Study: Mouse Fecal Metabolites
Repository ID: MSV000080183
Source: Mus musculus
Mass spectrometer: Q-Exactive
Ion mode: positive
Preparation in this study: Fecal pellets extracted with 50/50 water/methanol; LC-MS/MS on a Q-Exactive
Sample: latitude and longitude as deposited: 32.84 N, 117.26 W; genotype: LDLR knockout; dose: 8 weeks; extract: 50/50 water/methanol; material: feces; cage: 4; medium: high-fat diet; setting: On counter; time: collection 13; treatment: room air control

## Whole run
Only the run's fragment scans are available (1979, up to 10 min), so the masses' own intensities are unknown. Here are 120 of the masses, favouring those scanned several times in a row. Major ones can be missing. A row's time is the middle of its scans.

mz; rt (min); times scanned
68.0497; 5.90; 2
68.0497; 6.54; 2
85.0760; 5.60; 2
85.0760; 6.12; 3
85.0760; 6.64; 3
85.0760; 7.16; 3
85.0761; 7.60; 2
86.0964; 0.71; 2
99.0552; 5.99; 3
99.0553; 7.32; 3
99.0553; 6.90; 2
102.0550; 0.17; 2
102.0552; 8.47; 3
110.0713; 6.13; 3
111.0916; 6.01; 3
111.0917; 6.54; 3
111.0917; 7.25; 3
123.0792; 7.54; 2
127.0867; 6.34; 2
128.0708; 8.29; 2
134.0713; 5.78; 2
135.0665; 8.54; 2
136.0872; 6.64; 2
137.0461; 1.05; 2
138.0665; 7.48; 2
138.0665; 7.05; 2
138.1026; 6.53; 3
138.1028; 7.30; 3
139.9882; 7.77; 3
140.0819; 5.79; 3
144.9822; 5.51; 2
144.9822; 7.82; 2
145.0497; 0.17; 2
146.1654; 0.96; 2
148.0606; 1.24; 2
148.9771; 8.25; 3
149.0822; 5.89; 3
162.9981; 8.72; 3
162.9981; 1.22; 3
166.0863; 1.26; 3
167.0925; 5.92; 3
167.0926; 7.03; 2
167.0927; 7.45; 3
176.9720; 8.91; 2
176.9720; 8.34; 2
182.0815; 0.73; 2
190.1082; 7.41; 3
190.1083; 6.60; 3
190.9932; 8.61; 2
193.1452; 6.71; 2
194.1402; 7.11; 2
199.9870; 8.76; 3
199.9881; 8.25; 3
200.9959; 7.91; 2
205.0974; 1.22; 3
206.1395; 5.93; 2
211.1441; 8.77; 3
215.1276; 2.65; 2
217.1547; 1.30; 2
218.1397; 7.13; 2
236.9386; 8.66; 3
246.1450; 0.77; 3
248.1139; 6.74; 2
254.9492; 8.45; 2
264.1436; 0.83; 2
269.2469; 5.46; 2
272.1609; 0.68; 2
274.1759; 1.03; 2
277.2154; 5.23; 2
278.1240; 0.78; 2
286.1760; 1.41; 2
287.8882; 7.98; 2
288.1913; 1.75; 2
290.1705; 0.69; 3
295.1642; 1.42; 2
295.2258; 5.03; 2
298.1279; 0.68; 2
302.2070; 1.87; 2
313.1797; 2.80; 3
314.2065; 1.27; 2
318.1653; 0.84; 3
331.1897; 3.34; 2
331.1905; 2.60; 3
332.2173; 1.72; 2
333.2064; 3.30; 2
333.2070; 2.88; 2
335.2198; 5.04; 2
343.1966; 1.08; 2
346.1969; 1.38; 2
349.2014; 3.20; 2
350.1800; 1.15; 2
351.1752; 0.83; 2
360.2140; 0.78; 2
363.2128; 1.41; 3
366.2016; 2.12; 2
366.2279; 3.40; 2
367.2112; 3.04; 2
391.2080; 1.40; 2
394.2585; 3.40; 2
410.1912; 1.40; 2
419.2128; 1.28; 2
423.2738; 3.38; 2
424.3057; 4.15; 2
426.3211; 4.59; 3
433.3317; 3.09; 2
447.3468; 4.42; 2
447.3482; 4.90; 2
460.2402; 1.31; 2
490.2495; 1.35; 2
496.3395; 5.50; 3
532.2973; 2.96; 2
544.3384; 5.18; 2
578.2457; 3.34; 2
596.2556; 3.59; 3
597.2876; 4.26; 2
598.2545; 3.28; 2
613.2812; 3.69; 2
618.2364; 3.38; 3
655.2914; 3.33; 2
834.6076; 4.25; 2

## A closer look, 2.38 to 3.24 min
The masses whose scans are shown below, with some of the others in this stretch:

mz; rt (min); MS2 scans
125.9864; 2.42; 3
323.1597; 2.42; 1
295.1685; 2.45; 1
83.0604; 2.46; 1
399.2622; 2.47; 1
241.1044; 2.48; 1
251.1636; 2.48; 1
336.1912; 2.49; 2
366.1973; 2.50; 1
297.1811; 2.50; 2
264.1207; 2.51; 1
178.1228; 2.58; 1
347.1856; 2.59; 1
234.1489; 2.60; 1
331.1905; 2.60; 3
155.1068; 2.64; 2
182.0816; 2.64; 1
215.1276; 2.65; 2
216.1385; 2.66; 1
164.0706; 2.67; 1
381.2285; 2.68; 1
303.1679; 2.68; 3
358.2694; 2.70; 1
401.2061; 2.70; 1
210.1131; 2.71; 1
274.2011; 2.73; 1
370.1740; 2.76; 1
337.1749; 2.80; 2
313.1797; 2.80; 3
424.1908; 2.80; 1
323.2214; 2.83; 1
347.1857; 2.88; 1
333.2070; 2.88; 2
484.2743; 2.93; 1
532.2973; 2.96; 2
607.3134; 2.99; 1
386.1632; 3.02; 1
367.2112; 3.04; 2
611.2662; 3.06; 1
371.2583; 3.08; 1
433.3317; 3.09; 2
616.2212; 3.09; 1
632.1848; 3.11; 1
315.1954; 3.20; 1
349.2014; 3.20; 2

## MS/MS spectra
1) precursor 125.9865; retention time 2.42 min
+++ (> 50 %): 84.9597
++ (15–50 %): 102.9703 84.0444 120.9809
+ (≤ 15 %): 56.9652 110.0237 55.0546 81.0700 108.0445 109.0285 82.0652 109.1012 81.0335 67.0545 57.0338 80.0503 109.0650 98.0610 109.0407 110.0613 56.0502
Reads as calcium adduct ion (CaC3H4NO2+).

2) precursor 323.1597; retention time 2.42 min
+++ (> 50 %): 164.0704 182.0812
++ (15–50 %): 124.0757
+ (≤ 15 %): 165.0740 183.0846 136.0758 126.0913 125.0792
Best ion formula, uncertain: C16H23N2O5+.

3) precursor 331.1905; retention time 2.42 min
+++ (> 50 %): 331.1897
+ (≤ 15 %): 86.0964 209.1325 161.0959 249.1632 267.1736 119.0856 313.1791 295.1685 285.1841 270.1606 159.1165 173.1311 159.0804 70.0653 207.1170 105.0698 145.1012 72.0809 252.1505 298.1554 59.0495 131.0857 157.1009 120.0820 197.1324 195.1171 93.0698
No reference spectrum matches. No formula scored well. Mass differences fit H2O to 313.1791, 2 H2O to 295.1685, CH2O2 to 285.1841, CH2O2 + H2O to 267.1736. Fragments with one fitting formula: 159.1165 C12H15+, 119.0856 C9H11+, 105.0698 C8H9+, 86.0964 C5H12N+, 70.0653 C4H8N+. Often a marker: 86.0964 (leucine or isoleucine immonium), 70.0653 (proline immonium); isomers are possible.

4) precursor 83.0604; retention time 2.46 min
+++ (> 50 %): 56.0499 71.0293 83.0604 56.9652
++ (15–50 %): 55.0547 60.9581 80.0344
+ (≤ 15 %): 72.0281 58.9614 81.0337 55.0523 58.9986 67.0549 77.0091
Ion formula C4H7N2+; adduct and structure open. This scan alone may not settle the call. Some main peaks are unassigned, so the spectrum may be mixed.

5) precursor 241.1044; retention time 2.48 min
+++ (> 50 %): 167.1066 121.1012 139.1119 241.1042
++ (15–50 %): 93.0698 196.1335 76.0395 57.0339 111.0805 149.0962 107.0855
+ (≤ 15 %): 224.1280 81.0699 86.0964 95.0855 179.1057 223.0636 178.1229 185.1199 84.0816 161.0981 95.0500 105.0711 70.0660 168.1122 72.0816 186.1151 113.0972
Likely formula C10H18O5 ([M+Na]+, ion C10H18NaO5+).

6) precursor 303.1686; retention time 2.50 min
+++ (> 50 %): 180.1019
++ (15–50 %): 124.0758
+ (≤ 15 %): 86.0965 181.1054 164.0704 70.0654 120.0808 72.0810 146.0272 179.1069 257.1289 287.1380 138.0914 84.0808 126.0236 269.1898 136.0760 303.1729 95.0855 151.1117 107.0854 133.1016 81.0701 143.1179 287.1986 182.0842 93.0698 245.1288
Fragments: 180.1019 C10H14NO2+, 164.0704 C9H10NO2+, 124.0758 C7H10NO+, 120.0808 C8H10N+, 86.0965 C5H12N+, 70.0654 C4H8N+. Best ion formula, uncertain: C17H23N2O3+.

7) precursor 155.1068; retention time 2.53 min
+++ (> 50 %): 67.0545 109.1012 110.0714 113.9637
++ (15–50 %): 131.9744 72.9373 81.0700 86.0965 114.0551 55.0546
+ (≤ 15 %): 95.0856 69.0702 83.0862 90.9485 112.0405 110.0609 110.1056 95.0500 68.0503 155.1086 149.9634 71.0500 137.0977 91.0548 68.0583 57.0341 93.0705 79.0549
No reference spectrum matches. No formula scored well. Mass differences fit CH2O2 to 109.1012, C2H4O2 to 95.0856. Fragments with one fitting formula: 109.1012 C8H13+, 86.0965 C5H12N+, 81.0700 C6H9+, 67.0545 C5H7+, 55.0546 C4H7+. Often a marker: 86.0965 (leucine or isoleucine immonium); isomers are possible.

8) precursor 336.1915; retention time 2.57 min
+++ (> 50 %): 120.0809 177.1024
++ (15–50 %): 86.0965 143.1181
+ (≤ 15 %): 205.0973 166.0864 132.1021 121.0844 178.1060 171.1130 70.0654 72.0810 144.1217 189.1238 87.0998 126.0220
Tentatively Gly-Leu-Phe, CC(C)CC(NC(=O)CN)C(=O)NC(Cc1ccccc1)C(=O)O or a related isomer (C17H25N3O4, [M+H]+). Likely class: Carboxylic acids and derivatives.
Ranked candidates for C17H25N3O4 [M+H]+: Gly-Leu-Phe, CC(C)CC(NC(=O)CN)C(=O)NC(Cc1ccccc1)C(=O)O (0.29) | Gly-Phe-Leu, CC(C)CC(NC(=O)C(Cc1ccccc1)NC(=O)CN)C(=O)O (0.05) | Gly-Phe-Ile, CCC(C)C(NC(=O)C(Cc1ccccc1)NC(=O)CN)C(=O)O (0.05) | Gly-Ile-Phe, CCC(C)C(NC(=O)CN)C(=O)NC(Cc1ccccc1)C(=O)O (0.05) | none of these (0.56)

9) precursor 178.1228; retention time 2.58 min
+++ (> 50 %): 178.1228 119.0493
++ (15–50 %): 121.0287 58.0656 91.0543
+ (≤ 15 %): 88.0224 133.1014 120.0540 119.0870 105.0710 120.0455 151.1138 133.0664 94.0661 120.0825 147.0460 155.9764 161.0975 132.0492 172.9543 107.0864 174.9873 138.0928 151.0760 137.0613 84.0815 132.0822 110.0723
Ion formula C11H16NO+; adduct and structure open.
Ranked candidates for C11H16NO [M]+: trimethyl(phenacyl)azanium, C[N+](C)(C)CC(=O)c1ccccc1 (0.39) | (2-formylphenyl)methyl-trimethylazanium, C[N+](C)(C)Cc1ccccc1C=O (0.06) | (3-formylphenyl)methyl-trimethylazanium, C[N+](C)(C)Cc1cccc(C=O)c1 (0.05) | none of these (0.50)

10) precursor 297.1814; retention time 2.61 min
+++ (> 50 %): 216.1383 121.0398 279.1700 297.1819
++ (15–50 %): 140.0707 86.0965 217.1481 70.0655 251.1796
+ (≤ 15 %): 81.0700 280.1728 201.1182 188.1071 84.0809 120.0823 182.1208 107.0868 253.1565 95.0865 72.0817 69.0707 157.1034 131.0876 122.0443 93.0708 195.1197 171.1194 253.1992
Ion formula C15H25N2O4+; adduct and structure open.

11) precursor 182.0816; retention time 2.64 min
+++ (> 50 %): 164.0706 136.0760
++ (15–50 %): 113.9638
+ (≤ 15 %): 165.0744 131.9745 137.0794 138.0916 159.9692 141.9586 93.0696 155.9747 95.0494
Likely formula C9H11NO3 ([M+H]+, ion C9H12NO3+).

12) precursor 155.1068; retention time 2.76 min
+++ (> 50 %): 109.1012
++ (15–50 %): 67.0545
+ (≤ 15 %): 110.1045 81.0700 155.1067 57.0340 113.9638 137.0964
Likely formula C9H14O2 ([M+H]+, ion C9H15O2+).

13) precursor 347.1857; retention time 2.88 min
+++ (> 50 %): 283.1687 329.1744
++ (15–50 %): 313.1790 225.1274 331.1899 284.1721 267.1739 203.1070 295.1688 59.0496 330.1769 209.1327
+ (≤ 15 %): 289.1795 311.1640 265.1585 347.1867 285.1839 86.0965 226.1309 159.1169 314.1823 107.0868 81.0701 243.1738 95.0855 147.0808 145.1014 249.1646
Ion formula C20H27O5+; adduct and structure open.

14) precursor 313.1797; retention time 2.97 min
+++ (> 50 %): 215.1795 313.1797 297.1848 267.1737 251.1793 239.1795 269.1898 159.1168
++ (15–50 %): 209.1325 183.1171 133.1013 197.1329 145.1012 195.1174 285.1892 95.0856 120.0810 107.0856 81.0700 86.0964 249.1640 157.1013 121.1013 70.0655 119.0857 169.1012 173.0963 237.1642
Formula only (level 4): ion C20H25O3+; adduct uncertain.

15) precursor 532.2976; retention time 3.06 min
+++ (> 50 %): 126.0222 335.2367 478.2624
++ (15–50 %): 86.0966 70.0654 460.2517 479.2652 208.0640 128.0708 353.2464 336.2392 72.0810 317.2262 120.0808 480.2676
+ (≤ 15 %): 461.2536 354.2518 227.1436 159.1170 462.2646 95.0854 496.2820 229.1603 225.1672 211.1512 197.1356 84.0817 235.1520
Likely formula C26H45NO8S ([M+H]+, ion C26H46NO8S+). Likely class: Steroids and steroid derivatives.
Ranked candidates for C26H45NO8S [M+H]+: CC(CCC(=O)NCCS(=O)(=O)O)C1CCC2(O)C3C(O)CC4CC(O)CC(O)C4(C)C3CCC12C (0.04) | CC(CCC(=O)NCCS(=O)(=O)O)C1CCC2C3C(O)C(O)C4CC(O)CCC4(C)C3CC(O)C12C (in silico) (0.03) | CC(CCC(=O)NCCS(=O)(=O)O)C1C(O)CC2C3C(O)C(O)C4CC(O)CCC4(C)C3CCC21C (in silico) (0.03) | none of these (0.90)

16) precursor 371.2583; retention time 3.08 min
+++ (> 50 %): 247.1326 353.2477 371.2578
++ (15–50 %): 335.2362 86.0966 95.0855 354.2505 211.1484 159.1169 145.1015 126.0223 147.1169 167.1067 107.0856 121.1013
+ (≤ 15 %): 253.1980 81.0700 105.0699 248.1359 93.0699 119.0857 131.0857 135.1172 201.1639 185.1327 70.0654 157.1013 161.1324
Assigned ions: 353.2477 C24H33O2+, 247.1326 C15H19O3+. Formula only (level 4): ion C24H35O3+; adduct uncertain.

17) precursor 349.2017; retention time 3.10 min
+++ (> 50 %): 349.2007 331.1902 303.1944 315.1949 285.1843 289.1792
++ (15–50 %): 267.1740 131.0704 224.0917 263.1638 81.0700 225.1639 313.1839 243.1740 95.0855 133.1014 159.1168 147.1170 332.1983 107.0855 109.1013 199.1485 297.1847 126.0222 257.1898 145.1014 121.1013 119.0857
Ion formula C20H29O5+; adduct and structure open.

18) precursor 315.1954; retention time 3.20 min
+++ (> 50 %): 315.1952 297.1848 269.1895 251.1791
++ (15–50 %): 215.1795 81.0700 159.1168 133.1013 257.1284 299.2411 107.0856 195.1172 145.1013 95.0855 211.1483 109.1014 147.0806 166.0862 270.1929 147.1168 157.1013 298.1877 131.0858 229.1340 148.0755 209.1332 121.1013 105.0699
Fragment formulas: 297.1848 C20H25O2+, 269.1895 C19H25O+, 251.1791 C19H23+. Ion formula C20H27O3+; adduct and structure open. Likely class: Prenol lipids.

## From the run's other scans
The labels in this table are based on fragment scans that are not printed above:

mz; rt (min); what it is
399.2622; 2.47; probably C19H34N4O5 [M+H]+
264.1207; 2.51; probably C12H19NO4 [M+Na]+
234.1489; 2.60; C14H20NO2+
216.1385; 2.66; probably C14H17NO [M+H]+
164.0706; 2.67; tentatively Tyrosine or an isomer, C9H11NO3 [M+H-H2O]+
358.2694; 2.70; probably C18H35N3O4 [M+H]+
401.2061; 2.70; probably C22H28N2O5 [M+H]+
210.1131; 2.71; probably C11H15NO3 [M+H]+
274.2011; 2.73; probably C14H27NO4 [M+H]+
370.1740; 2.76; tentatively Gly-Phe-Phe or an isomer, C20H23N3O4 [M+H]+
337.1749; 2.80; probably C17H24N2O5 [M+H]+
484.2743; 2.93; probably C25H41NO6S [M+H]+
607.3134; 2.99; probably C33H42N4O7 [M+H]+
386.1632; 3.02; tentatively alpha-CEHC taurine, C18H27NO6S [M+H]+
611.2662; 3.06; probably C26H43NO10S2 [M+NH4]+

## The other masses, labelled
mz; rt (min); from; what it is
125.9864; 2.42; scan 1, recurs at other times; probably a calcium adduct ion (perhaps background, or a peak's tail)
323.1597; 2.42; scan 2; tentatively C16H23N2O5+
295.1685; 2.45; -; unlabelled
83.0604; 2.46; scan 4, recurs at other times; probably C4H7N2+ (the spectrum may be mixed) (perhaps background, or a peak's tail)
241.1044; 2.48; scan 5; probably C10H18O5 [M+Na]+
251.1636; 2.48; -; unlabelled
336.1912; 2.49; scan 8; tentatively Gly-Leu-Phe or an isomer, C17H25N3O4 [M+H]+
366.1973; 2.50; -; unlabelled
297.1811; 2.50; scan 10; C15H25N2O4+
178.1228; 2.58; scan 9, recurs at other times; C11H16NO+ (perhaps background, or a peak's tail)
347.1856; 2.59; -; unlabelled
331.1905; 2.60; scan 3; unlabelled
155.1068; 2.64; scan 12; probably C9H14O2 [M+H]+
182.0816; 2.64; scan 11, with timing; probably [M+H]+ of the molecule that gives 164.0706 (tentatively Tyrosine or an isomer)
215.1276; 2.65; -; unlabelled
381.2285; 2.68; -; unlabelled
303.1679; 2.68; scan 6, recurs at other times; tentatively C17H23N2O3+ (perhaps background, or a peak's tail)
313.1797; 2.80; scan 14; C20H25O3+
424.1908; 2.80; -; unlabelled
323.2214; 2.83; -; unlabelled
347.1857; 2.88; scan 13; C20H27O5+
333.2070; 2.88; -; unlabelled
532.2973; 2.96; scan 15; probably C26H45NO8S [M+H]+
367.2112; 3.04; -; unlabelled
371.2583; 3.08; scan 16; C24H35O3+
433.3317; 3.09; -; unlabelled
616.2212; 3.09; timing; probably [M+Na]+ of the molecule that gives 611.2662 (C26H43NO10S2)
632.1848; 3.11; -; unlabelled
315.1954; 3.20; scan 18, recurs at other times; C20H27O3+ (perhaps background, or a peak's tail)
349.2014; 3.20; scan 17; C20H29O5+

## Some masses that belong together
- At 2.67 min, 2 masses probably come from one molecule, tentatively Tyrosine or an isomer (C9H11NO3): 164.0706 [M+H-H2O]+ and 182.0816 [M+H]+.
- At 3.06 min, 2 masses probably come from one molecule, C26H43NO10S2: 611.2662 [M+NH4]+ and 616.2212 [M+Na]+.